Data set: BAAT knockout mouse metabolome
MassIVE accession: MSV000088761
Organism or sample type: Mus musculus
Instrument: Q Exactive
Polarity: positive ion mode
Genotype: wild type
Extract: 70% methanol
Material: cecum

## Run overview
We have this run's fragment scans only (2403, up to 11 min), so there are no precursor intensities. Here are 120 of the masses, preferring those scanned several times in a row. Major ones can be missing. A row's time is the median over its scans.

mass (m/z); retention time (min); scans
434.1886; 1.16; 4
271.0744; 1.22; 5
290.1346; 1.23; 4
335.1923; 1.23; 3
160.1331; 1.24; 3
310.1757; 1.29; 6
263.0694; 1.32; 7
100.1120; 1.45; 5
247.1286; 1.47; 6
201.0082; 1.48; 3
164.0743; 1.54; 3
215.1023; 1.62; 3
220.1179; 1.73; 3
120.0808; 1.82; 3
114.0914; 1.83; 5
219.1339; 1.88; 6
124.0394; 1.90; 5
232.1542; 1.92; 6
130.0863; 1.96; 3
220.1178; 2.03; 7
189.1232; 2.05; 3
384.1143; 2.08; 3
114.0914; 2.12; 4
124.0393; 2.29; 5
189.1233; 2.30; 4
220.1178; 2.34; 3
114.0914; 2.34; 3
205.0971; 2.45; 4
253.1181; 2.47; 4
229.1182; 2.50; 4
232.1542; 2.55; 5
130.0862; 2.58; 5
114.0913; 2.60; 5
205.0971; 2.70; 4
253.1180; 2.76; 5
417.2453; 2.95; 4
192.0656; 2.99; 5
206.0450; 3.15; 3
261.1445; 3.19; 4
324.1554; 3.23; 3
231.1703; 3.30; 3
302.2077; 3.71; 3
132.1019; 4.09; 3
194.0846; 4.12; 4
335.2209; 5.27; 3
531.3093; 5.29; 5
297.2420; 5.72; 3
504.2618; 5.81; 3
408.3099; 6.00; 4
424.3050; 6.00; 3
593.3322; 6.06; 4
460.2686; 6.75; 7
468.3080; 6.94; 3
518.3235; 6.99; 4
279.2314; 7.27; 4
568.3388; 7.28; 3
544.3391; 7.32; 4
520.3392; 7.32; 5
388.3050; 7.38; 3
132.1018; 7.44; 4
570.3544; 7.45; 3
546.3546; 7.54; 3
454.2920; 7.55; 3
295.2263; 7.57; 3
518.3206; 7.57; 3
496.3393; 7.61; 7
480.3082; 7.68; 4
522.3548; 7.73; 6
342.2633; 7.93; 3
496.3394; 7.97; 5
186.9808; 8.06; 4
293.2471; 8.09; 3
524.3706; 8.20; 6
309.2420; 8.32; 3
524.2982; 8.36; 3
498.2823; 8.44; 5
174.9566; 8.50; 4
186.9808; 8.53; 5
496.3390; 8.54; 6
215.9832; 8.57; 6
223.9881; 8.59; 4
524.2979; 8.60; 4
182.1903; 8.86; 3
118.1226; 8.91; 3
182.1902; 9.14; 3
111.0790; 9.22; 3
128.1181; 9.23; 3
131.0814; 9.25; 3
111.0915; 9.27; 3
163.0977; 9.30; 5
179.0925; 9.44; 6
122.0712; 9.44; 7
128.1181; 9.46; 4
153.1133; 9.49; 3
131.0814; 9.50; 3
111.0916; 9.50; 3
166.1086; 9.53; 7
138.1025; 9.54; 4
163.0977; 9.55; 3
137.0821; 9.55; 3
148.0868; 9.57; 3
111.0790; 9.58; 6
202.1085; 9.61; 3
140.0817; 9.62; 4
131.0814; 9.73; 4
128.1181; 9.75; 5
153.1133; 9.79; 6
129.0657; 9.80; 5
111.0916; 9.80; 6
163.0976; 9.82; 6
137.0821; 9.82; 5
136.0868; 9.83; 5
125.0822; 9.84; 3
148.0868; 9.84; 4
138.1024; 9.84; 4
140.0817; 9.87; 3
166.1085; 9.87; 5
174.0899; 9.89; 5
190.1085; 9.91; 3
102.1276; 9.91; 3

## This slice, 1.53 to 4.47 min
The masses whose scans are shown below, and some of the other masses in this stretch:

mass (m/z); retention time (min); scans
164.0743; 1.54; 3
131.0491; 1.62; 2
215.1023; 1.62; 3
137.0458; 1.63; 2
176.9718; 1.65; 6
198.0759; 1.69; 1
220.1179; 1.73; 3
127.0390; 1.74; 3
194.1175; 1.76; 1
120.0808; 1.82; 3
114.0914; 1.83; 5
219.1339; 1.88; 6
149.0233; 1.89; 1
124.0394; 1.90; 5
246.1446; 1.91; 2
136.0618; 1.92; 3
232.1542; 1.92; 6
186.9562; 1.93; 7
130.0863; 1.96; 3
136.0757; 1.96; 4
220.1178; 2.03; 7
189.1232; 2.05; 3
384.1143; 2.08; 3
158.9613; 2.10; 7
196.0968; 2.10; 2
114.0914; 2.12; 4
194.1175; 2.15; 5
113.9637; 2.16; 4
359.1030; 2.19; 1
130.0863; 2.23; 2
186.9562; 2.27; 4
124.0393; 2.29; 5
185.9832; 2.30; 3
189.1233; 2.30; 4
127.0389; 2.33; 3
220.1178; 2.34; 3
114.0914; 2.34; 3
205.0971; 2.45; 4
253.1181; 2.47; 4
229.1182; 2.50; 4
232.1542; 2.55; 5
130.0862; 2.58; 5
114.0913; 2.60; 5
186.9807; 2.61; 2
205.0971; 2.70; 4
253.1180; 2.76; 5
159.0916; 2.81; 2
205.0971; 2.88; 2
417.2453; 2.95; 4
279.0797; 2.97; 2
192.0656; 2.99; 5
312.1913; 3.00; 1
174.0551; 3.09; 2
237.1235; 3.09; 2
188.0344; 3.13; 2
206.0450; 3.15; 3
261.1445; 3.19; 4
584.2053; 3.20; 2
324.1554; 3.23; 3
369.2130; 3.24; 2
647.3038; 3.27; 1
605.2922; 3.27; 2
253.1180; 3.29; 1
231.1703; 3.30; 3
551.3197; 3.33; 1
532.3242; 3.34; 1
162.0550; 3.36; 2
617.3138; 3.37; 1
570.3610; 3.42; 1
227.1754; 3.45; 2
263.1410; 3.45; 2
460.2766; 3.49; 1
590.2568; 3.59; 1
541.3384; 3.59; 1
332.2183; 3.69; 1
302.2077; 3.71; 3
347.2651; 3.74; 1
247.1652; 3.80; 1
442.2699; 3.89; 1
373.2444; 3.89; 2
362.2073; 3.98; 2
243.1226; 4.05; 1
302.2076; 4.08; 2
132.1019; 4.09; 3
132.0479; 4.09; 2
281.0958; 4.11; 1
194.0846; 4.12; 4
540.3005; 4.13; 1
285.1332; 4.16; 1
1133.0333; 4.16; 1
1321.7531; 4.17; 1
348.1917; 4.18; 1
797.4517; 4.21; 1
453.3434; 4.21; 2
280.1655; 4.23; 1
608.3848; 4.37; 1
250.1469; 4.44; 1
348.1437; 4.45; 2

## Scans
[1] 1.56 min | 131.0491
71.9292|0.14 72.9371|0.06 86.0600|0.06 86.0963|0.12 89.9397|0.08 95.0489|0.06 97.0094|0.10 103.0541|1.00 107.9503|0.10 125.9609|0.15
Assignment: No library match. No confident formula. Mass differences fit CO to 103.0541. By mass alone: 103.0541 C8H7+.

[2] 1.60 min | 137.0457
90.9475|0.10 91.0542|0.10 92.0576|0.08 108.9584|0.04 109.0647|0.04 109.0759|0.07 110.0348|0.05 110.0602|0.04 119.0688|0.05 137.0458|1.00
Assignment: The ion is C5H5N4O+.

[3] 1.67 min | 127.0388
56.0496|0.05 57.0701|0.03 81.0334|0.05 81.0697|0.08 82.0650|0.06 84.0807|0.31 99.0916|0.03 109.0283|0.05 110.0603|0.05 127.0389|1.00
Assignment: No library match. No confident formula. Mass differences fit H2O to 109.0283, CH2O2 to 81.0334. By mass alone: 109.0283 C6H5O2+, 81.0334 C5H5O+.

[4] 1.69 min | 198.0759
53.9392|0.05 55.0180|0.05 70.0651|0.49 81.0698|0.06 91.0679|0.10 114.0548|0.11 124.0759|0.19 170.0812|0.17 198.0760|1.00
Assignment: [M+H-H2O]+ of C9H13NO5, probably Succinyl-L-proline, O=C(O)CCC(=O)N1CCCC1C(=O)O. Confidence 0.83. Class: Carboxylic acids and derivatives.
Candidates for C9H13NO5 [M+H-H2O]+, with the chance of each: Succinyl-L-proline, O=C(O)CCC(=O)N1CCCC1C(=O)O, p=83%; other, p=17%
Assigned peaks: 55.0180 C3H3O+ (C6H9NO3 lost); 70.0651 C4H8N+ pyrrolinium (proline/pyrrolidine immonium); 81.0698 C6H9+ (C3H3NO4 lost); 114.0548 C5H8NO2+ (piece *N1CCCC1C(=O)O); 124.0759 C7H10NO+ (C2H2O3 lost); 170.0812 C8H12NO3+ (CO lost); 198.0760 C9H12NO4+ precursor

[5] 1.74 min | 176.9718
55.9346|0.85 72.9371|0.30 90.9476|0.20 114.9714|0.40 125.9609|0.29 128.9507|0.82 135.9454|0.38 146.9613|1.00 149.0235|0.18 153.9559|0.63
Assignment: Reads as inorganic or metal-containing ion. Confidence 0.80.

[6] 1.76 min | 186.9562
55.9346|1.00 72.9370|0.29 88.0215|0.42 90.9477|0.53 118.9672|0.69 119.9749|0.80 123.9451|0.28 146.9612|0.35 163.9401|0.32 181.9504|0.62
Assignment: Reads as inorganic or metal-containing ion. Confidence 0.80.

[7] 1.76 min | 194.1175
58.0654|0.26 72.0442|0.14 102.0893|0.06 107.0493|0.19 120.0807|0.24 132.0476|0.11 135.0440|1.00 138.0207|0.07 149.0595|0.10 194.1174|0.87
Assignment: Tentatively (4-carboxyphenyl)methyl-trimethylazanium, C[N+](C)(C)Cc1ccc(C(=O)O)cc1 (C11H16NO2, [M]+). Confidence 0.54.
Candidates for C11H16NO2 [M]+, with the chance of each: (4-carboxyphenyl)methyl-trimethylazanium, C[N+](C)(C)Cc1ccc(C(=O)O)cc1, p=54%; (3-carboxyphenyl)methyl-trimethylazanium, C[N+](C)(C)Cc1cccc(C(=O)O)c1, p=6%; other, p=40%
Assigned peaks: 58.0654 C3H8N+ (C8H8O2 lost); 72.0442 C3H6NO+ (C8H10O lost); 107.0493 C7H7O+ (C4H9NO lost); 120.0807 C8H10N+ (C3H6O2 lost); 135.0440 C8H7O2+ (C3H9N lost); 149.0595 C9H9O2+ (C2H7N lost); 194.1174 C11H16NO2+ precursor

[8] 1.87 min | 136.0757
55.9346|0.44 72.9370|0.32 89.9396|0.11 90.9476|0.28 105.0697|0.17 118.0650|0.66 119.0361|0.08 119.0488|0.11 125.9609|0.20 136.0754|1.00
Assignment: The ion is C8H10NO+.

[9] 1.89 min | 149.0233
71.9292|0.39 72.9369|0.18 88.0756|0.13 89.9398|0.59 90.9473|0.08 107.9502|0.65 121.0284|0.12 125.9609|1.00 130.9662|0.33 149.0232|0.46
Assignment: Reads as inorganic or metal-containing ion. Confidence 0.80.

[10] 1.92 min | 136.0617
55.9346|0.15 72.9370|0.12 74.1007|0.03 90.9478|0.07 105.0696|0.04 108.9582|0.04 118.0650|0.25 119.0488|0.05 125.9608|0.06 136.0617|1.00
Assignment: Ion formula probably C5H6N5+.

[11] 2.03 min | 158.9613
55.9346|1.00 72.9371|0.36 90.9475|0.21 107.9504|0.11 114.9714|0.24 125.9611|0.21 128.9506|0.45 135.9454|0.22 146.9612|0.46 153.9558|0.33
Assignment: Reads as salt cluster ion. Confidence 0.80.

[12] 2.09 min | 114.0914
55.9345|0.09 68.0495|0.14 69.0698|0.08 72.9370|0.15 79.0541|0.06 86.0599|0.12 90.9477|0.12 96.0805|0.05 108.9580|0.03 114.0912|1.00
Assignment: C6H12NO+; most likely C6H11NO as [M+H]+. No structure assigned. Confidence 0.73.
Candidates for C6H11NO [M+H]+, with the chance of each: Caprolactam, OC1=NCCCCC1, p=43%; cyclopentanecarboxamide, NC(=O)C1CCCC1, p=3%; 2-hydroxyhexanenitrile, CCCCC(O)C#N, p=3%; other, p=51%
Assigned peaks: 68.0495 C4H6N+ (C2H6O lost); 69.0698 C5H9+ (CH3NO lost); 79.0541 C6H7+ (H2O + NH3 lost); 86.0599 C4H8NO+ (C2H4 lost); 96.0805 C6H10N+ (H2O lost); 114.0912 C6H12NO+ precursor

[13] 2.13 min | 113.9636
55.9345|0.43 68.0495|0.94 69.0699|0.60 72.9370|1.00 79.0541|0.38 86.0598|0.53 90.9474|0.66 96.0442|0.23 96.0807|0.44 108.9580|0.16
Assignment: Reads as iron adduct ion (FeC2H4NO+). Confidence 0.97.

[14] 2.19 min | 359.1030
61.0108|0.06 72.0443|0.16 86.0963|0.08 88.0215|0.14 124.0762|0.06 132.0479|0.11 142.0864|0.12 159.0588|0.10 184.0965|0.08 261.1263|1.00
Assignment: [M+H]+ of C11H23N2O7PS, probably Phosphopantetheine, CC(C)(COP(=O)(O)O)C(O)C(=O)NCCC(=O)NCCS. Confidence 0.79.
Candidates for C11H23N2O7PS [M+H]+, with the chance of each: Phosphopantetheine, CC(C)(COP(=O)(O)O)C(O)C(=O)NCCC(=O)NCCS, p=79%; other, p=21%
Assigned peaks: 61.0108 C2H5S+; 72.0443 C3H6NO+; 86.0963 C5H12N+; 88.0215 C3H6NS+; 124.0762 C7H10NO+; 132.0479 C5H10NOS+ (piece *CCC(=O)NCCS); 142.0864 C7H12NO2+; 159.0588 C6H11N2OS+; 184.0965 C9H14NO3+; 261.1263 C11H21N2O3S+ (piece *CC(C)(C)C(O)C(=O)NCCC(=O)NCCS)

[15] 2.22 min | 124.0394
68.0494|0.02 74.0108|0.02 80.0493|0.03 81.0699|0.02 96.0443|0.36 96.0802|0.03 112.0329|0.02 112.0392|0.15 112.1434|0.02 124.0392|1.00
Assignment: C6H6NO2+; most likely C6H5NO2 as [M+H]+. No structure assigned. Confidence 0.79.
Assigned peaks: 68.0494 C4H6N+ (C2O2 lost); 80.0493 C5H6N+ (CO2 lost); 96.0443 C5H6NO+ (CO lost); 124.0392 C6H6NO2+ precursor

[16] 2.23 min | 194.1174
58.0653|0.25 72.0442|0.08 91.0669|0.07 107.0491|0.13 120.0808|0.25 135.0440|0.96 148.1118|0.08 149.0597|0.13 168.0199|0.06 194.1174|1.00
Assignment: Tentatively (4-carboxyphenyl)methyl-trimethylazanium, C[N+](C)(C)Cc1ccc(C(=O)O)cc1 (C11H16NO2, [M]+). Confidence 0.53.
Candidates for C11H16NO2 [M]+, with the chance of each: (4-carboxyphenyl)methyl-trimethylazanium, C[N+](C)(C)Cc1ccc(C(=O)O)cc1, p=53%; (3-carboxyphenyl)methyl-trimethylazanium, C[N+](C)(C)Cc1cccc(C(=O)O)c1, p=6%; other, p=41%
Assigned peaks: 58.0653 C3H8N+ (C8H8O2 lost); 72.0442 C3H6NO+ (C8H10O lost); 107.0491 C7H7O+ (C4H9NO lost); 120.0808 C8H10N+ (C3H6O2 lost); 135.0440 C8H7O2+ (C3H9N lost); 148.1118 C10H14N+ (CH2O2 lost); 149.0597 C9H9O2+ (C2H7N lost); 194.1174 C11H16NO2+ precursor

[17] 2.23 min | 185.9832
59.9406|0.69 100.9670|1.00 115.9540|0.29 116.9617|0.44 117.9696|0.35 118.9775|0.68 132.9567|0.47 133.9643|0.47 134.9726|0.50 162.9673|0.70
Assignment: Reads as inorganic or metal-containing ion. Confidence 0.80.

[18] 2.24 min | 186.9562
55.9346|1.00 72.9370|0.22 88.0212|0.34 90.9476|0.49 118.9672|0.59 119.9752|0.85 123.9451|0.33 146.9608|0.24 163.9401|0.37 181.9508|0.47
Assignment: Reads as inorganic or metal-containing ion. Confidence 0.80.

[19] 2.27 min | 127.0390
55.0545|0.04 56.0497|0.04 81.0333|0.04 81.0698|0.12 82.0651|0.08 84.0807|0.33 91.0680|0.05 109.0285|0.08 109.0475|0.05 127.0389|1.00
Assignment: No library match. No confident formula. Mass differences fit H2O to 109.0285, CH2O2 to 81.0333. By mass alone: 109.0285 C6H5O2+, 81.0333 C5H5O+, 55.0545 C4H7+.

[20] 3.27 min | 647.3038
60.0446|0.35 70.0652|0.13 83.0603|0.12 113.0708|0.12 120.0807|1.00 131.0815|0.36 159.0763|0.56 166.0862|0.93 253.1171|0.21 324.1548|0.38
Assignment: The ion is C30H43N6O10+. Confidence 0.98. Class: Polypeptides.
Assigned peaks: 60.0446 C2H6NO+; 70.0652 C4H8N+; 83.0603 C4H7N2+; 113.0708 C5H9N2O+; 120.0807 C8H10N+; 131.0815 C5H11N2O2+; 159.0763 C6H11N2O3+; 166.0862 C9H12NO2+; 324.1548 C15H22N3O5+

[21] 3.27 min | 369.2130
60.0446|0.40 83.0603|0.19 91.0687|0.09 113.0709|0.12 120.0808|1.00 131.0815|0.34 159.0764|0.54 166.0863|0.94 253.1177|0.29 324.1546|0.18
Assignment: C17H29N4O5+; most likely C17H25N3O5 as [M+NH4]+. No structure assigned. Confidence 0.91.
Assigned peaks: 60.0446 C2H6NO+; 83.0603 C4H7N2+; 113.0709 C5H9N2O+; 120.0808 C8H10N+; 131.0815 C5H11N2O2+; 159.0764 C6H11N2O3+; 166.0863 C9H12NO2+; 253.1177 C12H17N2O4+ (C5H12N2O lost); 324.1546 C15H22N3O5+ (C2H7N lost)

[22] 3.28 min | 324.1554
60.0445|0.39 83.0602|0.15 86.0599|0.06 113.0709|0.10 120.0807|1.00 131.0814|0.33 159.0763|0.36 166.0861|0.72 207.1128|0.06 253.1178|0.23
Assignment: The ion is C15H22N3O5+. Confidence 1.00. Class: Polypeptides.
Assigned peaks: 60.0445 C2H6NO+; 83.0602 C4H7N2+; 86.0599 C4H8NO+; 113.0709 C5H9N2O+; 120.0807 C8H10N+; 131.0814 C5H11N2O2+ (C10H11NO3 lost); 159.0763 C6H11N2O3+ (C9H11NO2 lost); 166.0861 C9H12NO2+ (C6H10N2O3 lost); 207.1128 C11H15N2O2+ (C4H7NO3 lost); 253.1178 C12H17N2O4+ (C3H5NO lost)

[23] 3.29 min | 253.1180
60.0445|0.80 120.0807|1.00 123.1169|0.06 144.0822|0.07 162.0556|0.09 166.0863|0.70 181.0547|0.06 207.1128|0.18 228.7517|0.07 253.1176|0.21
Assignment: The ion is C12H17N2O4+. Confidence 1.00. Class: Carboxylic acids and derivatives.
Assigned peaks: 60.0445 C2H6NO+ (C10H11NO3 lost); 120.0807 C8H10N+ (C4H7NO4 lost); 123.1169 C9H15+ (C3H2N2O4 lost); 162.0556 C9H8NO2+ (C3H9NO2 lost); 166.0863 C9H12NO2+ (C3H5NO2 lost); 207.1128 C11H15N2O2+ (CH2O2 lost); 253.1176 C12H17N2O4+ precursor

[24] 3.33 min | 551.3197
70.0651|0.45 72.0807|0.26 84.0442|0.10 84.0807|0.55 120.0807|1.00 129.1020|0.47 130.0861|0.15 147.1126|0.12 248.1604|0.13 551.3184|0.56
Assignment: C26H43N6O7+; most likely C26H42N6O7 as [M+H]+. No structure assigned. Confidence 0.91.
Candidates for C26H42N6O7 [M+H]+, with the chance of each: CC(C)C(NC(=O)CN)C(=O)NC(Cc1ccccc1)C(=O)NC(C(=O)NC(CCCCN)C(=O)O)C(C)O (in silico), p=20%; other, p=80%
Assigned peaks: 70.0651 C4H8N+; 72.0807 C4H10N+; 84.0442 C4H6NO+; 84.0807 C5H10N+; 120.0807 C8H10N+; 129.1020 C6H13N2O+; 130.0861 C6H12NO2+; 147.1126 C6H15N2O2+; 248.1604 C10H22N3O4+; 551.3184 C26H43N6O7+ precursor

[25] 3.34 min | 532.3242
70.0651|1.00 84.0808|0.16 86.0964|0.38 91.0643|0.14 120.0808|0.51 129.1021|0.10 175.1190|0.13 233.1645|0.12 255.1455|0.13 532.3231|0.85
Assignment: C26H42N7O5+; most likely C26H41N7O5 as [M+H]+. No structure assigned. Confidence 0.98.
Candidates for C26H41N7O5 [M+H]+, with the chance of each: CCC(C)C(NC(=O)C(N)Cc1ccccc1)C(=O)N1CCCC1C(=O)NC(CCCNC(=N)N)C(=O)O (in silico), p=5%; CCC(C)C(N)C(=O)NC(Cc1ccccc1)C(=O)N1CCCC1C(=O)NC(CCCNC(=N)N)C(=O)O (in silico), p=5%; CCC(C)C(NC(=O)C(N)Cc1ccccc1)C(=O)NC(CCCNC(=N)N)C(=O)N1CCCC1C(=O)O (in silico), p=3%; other, p=87%
Assigned peaks: 70.0651 C4H8N+; 84.0808 C5H10N+; 86.0964 C5H12N+; 120.0808 C8H10N+; 129.1021 C6H13N2O+; 175.1190 C6H15N4O2+; 233.1645 C14H21N2O+; 255.1455 C11H19N4O3+; 532.3231 C26H42N7O5+ precursor

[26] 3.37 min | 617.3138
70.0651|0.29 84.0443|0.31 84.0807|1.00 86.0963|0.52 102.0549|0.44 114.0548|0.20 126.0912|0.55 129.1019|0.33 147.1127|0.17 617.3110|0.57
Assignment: C26H45N6O11+; most likely C26H44N6O11 as [M+H]+. No structure assigned. Confidence 0.91. Class: Polypeptides.
Candidates for C26H44N6O11 [M+H]+, with the chance of each: CCC(C)C(NC(=O)C(CC(=O)O)NC(=O)C(CCC(=O)O)NC(=O)C(C)NC(C)=O)C(=O)NC(CCCCN)C(=O)O (in silico), p=17%; other, p=83%
Assigned peaks: 70.0651 C4H8N+; 84.0443 C4H6NO+; 84.0807 C5H10N+; 86.0963 C5H12N+; 102.0549 C4H8NO2+; 114.0548 C5H8NO2+; 126.0912 C7H12NO+; 129.1019 C6H13N2O+; 147.1127 C6H15N2O2+; 617.3110 C26H45N6O11+ precursor

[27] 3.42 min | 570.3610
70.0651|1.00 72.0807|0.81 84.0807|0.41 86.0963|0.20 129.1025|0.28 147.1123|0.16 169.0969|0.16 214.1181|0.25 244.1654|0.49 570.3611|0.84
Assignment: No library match. No confident formula. By mass alone: 169.0969 C8H13N2O2+, 147.1123 C6H15N2O2+, 129.1025 C6H13N2O+, 86.0963 C5H12N+, 84.0807 C5H10N+, 72.0807 C4H10N+, 70.0651 C4H8N+. Possible markers: 86.0963 (leucine or isoleucine immonium), 84.0807 (lysine or pipecolate immonium), 70.0651 (proline immonium).

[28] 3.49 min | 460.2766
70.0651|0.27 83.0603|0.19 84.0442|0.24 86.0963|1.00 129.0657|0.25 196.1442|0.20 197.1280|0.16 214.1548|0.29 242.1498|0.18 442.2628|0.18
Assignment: C20H38N5O7+; most likely C20H37N5O7 as [M+H]+. No structure assigned. Confidence 0.95.
Assigned peaks: 70.0651 C4H8N+; 83.0603 C4H7N2+; 84.0442 C4H6NO+; 86.0963 C5H12N+; 129.0657 C5H9N2O2+; 196.1442 C10H18N3O+; 197.1280 C10H17N2O2+; 214.1548 C10H20N3O2+; 242.1498 C11H20N3O3+

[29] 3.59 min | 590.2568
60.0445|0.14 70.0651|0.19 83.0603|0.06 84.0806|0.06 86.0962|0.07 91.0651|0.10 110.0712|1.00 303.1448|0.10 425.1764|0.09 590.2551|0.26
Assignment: C26H36N7O9+; most likely C26H35N7O9 as [M+H]+. No structure assigned. Confidence 0.92.
Candidates for C26H35N7O9 [M+H]+, with the chance of each: CC(NC(=O)C(NC(=O)C(N)CC(=O)O)C(C)O)C(=O)NC(Cc1cnc[nH]1)C(=O)NC(Cc1ccccc1)C(=O)O (in silico), p=4%; CC(NC(=O)C(CCC(=O)O)NC(=O)C(N)CO)C(=O)NC(Cc1cnc[nH]1)C(=O)NC(Cc1ccccc1)C(=O)O (in silico), p=3%; CC(NC(=O)C(CO)NC(=O)C(N)CCC(=O)O)C(=O)NC(Cc1cnc[nH]1)C(=O)NC(Cc1ccccc1)C(=O)O (in silico), p=3%; other, p=90%
Assigned peaks: 60.0445 C2H6NO+; 70.0651 C4H8N+; 83.0603 C4H7N2+; 84.0806 C5H10N+; 86.0962 C5H12N+; 110.0712 C5H8N3+; 425.1764 C17H25N6O7+ (C9H11NO2 lost); 590.2551 C26H36N7O9+ precursor

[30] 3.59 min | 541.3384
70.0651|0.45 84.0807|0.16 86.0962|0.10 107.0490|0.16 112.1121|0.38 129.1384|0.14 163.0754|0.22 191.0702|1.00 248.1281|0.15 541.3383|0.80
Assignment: The ion is C30H45N4O5+. Confidence 0.90.
Assigned peaks: 70.0651 C4H8N+; 84.0807 C5H10N+; 86.0962 C5H12N+; 107.0490 C7H7O+; 112.1121 C7H14N+; 129.1384 C7H17N2+; 163.0754 C10H11O2+; 191.0702 C11H11O3+; 248.1281 C14H18NO3+; 541.3383 C30H45N4O5+ precursor

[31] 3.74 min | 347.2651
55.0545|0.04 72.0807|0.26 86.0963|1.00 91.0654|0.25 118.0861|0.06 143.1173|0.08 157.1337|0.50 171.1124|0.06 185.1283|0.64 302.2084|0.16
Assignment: The ion is C16H35N4O4+. Confidence 0.95.
Assigned peaks: 55.0545 C4H7+; 72.0807 C4H10N+; 86.0963 C5H12N+; 118.0861 C5H12NO2+; 143.1173 C7H15N2O+; 157.1337 C8H17N2O+ (C8H18N2O3 lost); 171.1124 C8H15N2O2+ (C8H20N2O2 lost); 185.1283 C9H17N2O2+ (C7H18N2O2 lost)

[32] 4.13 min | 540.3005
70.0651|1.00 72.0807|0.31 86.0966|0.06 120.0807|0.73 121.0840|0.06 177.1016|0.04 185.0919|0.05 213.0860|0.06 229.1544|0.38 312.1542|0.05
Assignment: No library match. No confident formula. By mass alone: 120.0807 C8H10N+, 86.0966 C5H12N+, 72.0807 C4H10N+, 70.0651 C4H8N+. Possible markers: 120.0807 (phenylalanine immonium), 70.0651 (proline immonium).

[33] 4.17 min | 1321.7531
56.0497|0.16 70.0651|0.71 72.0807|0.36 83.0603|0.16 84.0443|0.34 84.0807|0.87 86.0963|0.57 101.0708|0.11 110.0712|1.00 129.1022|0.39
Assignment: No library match. No confident formula. By mass alone: 129.1022 C6H13N2O+, 110.0712 C5H8N3+, 101.0708 C4H9N2O+, 86.0963 C5H12N+, 84.0807 C5H10N+, 84.0443 C4H6NO+, 83.0603 C4H7N2+, 72.0807 C4H10N+, 70.0651 C4H8N+, 56.0497 C3H6N+. Possible markers: 110.0712 (histidine immonium), 86.0963 (leucine or isoleucine immonium), 84.0807 (lysine or pipecolate immonium).

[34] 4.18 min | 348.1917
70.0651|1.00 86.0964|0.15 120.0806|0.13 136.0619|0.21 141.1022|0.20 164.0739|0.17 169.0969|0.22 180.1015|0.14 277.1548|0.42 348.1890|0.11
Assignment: C18H26N3O4+; most likely C18H25N3O4 as [M+H]+. No structure assigned. Confidence 0.98.
Candidates for C18H25N3O4 [M+H]+, with the chance of each: COC(=O)C(Cc1ccccc1)NC(=O)C1CCCN1C(=O)C(C)N (in silico), p=24%; other, p=76%
Assigned peaks: 70.0651 C4H8N+; 86.0964 C5H12N+; 120.0806 C8H10N+; 141.1022 C7H13N2O+; 169.0969 C8H13N2O2+ (C10H13NO2 lost); 180.1015 C10H14NO2+ (C8H12N2O2 lost); 277.1548 C15H21N2O3+ (C3H5NO lost); 348.1890 C18H26N3O4+ precursor

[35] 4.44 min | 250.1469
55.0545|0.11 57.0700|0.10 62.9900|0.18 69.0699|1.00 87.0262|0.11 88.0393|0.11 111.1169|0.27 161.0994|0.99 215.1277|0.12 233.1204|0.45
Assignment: C11H24NO3S+; most likely C11H23NO3S as [M+H]+. No structure assigned. Confidence 0.91. Class: Carboxylic acids and derivatives.
Candidates for C11H23NO3S [M+H]+, with the chance of each: 2-amino-3-(8-hydroxyoctylsulfanyl)propanoic acid, NC(CSCCCCCCCCO)C(=O)O, p=12%; CCCCCC(O)CCSCC(N)C(=O)O (in silico), p=5%; CCCCCCC(O)CSCC(N)C(=O)O (in silico), p=3%; other, p=80%
Assigned peaks: 55.0545 C4H7+ (C7H17NO3S lost); 57.0700 C4H9+ (C7H15NO3S lost); 62.9900 CH3OS+ (C10H21NO2 lost); 69.0699 C5H9+ (C6H15NO3S lost); 87.0262 C4H7S+ (C7H17NO3 lost); 88.0393 C3H6NO2+ (C8H18OS lost); 111.1169 C8H15+ (C3H9NO3S lost); 161.0994 C8H17OS+ (C3H7NO2 lost); 233.1204 C11H21O3S+ (NH3 lost)

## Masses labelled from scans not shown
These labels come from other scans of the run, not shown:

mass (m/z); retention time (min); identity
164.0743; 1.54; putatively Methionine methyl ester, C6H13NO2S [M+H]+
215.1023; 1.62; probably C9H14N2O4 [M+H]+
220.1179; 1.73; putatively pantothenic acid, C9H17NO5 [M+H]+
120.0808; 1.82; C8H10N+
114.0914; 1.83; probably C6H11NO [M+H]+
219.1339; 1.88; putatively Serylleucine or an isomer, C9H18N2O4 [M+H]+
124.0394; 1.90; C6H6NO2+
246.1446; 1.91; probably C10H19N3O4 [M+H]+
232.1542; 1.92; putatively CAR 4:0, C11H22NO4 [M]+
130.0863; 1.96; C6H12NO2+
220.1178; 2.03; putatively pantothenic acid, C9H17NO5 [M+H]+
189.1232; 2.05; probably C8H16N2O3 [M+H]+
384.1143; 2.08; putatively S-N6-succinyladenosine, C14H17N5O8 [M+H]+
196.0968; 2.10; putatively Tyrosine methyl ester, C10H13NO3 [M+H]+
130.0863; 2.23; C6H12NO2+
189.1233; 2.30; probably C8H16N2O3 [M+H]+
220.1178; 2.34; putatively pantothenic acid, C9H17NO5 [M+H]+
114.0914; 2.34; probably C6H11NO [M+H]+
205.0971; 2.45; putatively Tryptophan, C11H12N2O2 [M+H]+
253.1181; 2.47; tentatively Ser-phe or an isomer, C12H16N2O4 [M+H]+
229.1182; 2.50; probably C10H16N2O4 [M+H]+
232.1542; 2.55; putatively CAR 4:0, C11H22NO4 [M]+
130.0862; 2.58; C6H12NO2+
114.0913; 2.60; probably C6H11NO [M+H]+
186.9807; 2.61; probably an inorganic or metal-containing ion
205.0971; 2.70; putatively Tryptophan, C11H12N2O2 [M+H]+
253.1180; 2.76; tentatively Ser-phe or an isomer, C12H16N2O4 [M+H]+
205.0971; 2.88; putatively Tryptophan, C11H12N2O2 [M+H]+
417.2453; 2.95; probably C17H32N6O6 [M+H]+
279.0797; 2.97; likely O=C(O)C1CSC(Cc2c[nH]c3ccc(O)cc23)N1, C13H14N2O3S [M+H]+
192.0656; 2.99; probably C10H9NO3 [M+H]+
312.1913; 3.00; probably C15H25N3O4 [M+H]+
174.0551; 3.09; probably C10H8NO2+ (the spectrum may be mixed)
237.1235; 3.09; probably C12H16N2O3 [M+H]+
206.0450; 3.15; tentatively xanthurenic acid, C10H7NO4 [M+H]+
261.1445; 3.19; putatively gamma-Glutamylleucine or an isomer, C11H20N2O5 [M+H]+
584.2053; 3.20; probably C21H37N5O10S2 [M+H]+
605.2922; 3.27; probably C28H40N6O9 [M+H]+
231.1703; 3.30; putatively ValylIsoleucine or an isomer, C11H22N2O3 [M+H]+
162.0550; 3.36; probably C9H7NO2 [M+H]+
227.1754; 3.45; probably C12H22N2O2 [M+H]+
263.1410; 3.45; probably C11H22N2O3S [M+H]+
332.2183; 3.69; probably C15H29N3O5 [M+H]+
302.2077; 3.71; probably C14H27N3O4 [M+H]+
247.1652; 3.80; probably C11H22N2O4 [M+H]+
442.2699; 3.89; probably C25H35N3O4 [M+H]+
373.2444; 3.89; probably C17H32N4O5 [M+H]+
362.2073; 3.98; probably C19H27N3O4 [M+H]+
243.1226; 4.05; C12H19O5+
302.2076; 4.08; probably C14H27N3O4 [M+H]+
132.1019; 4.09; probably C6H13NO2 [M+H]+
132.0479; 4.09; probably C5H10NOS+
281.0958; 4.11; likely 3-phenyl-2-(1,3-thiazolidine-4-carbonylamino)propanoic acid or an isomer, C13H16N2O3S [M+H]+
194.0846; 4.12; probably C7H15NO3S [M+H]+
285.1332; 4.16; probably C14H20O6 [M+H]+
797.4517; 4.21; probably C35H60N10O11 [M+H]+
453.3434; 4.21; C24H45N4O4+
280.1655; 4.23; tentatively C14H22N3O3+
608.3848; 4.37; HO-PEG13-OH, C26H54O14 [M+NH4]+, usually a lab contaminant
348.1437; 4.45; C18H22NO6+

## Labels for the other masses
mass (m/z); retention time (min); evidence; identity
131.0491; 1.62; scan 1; unassigned
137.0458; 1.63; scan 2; probably C5H5N4O+
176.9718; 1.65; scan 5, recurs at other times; probably an inorganic or metal-containing ion (perhaps background, or a peak's tail)
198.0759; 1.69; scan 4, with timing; likely Succinyl-L-proline, C9H13NO5 [M+H-H2O]+, though it may just be [M+H-NH3]+ of the molecule that gives 215.1023 (C9H14N2O4)
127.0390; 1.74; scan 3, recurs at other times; unassigned (perhaps background, or a peak's tail)
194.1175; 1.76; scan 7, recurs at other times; tentatively (4-carboxyphenyl)methyl-trimethylazanium, C11H16NO2 [M]+, usually a lab contaminant (perhaps background, or a peak's tail)
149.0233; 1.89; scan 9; probably an inorganic or metal-containing ion
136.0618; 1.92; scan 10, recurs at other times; tentatively C5H6N5+ (perhaps background, or a peak's tail)
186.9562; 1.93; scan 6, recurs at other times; probably an inorganic or metal-containing ion (perhaps background, or a peak's tail)
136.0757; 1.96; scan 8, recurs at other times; probably C8H10NO+ (perhaps background, or a peak's tail)
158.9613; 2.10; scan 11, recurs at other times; probably a salt cluster ion (perhaps background, or a peak's tail)
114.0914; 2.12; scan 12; probably C6H11NO [M+H]+
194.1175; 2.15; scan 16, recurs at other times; tentatively (4-carboxyphenyl)methyl-trimethylazanium, C11H16NO2 [M]+, usually a lab contaminant (perhaps background, or a peak's tail)
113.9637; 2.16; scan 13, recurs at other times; probably an iron adduct ion (perhaps background, or a peak's tail)
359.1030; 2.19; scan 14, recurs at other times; likely Phosphopantetheine, C11H23N2O7PS [M+H]+ (perhaps background, or a peak's tail)
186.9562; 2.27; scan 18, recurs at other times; probably an inorganic or metal-containing ion (perhaps background, or a peak's tail)
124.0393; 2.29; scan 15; probably C6H5NO2 [M+H]+
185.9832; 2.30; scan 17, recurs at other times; probably an inorganic or metal-containing ion (perhaps background, or a peak's tail)
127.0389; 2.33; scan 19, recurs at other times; unassigned (perhaps background, or a peak's tail)
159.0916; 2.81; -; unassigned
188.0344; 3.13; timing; probably [M+H-H2O]+ of the molecule that gives 206.0450 (tentatively xanthurenic acid)
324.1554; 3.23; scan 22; C15H22N3O5+
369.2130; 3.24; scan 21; probably C17H25N3O5 [M+NH4]+
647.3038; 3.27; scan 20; C30H43N6O10+
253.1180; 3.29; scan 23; C12H17N2O4+
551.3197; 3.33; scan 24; probably C26H42N6O7 [M+H]+
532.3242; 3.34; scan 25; probably C26H41N7O5 [M+H]+
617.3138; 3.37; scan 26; probably C26H44N6O11 [M+H]+
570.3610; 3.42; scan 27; unassigned
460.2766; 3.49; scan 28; probably C20H37N5O7 [M+H]+
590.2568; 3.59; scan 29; probably C26H35N7O9 [M+H]+
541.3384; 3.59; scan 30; C30H45N4O5+
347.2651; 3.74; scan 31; C16H35N4O4+
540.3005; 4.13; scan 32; unassigned
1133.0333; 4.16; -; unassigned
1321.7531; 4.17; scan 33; unassigned
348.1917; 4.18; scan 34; probably C18H25N3O4 [M+H]+
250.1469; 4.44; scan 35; probably C11H23NO3S [M+H]+

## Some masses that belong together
- At 3.15 min, 2 masses probably come from one molecule, tentatively xanthurenic acid (C10H7NO4): 206.0450 [M+H]+ and 188.0344 [M+H-H2O]+.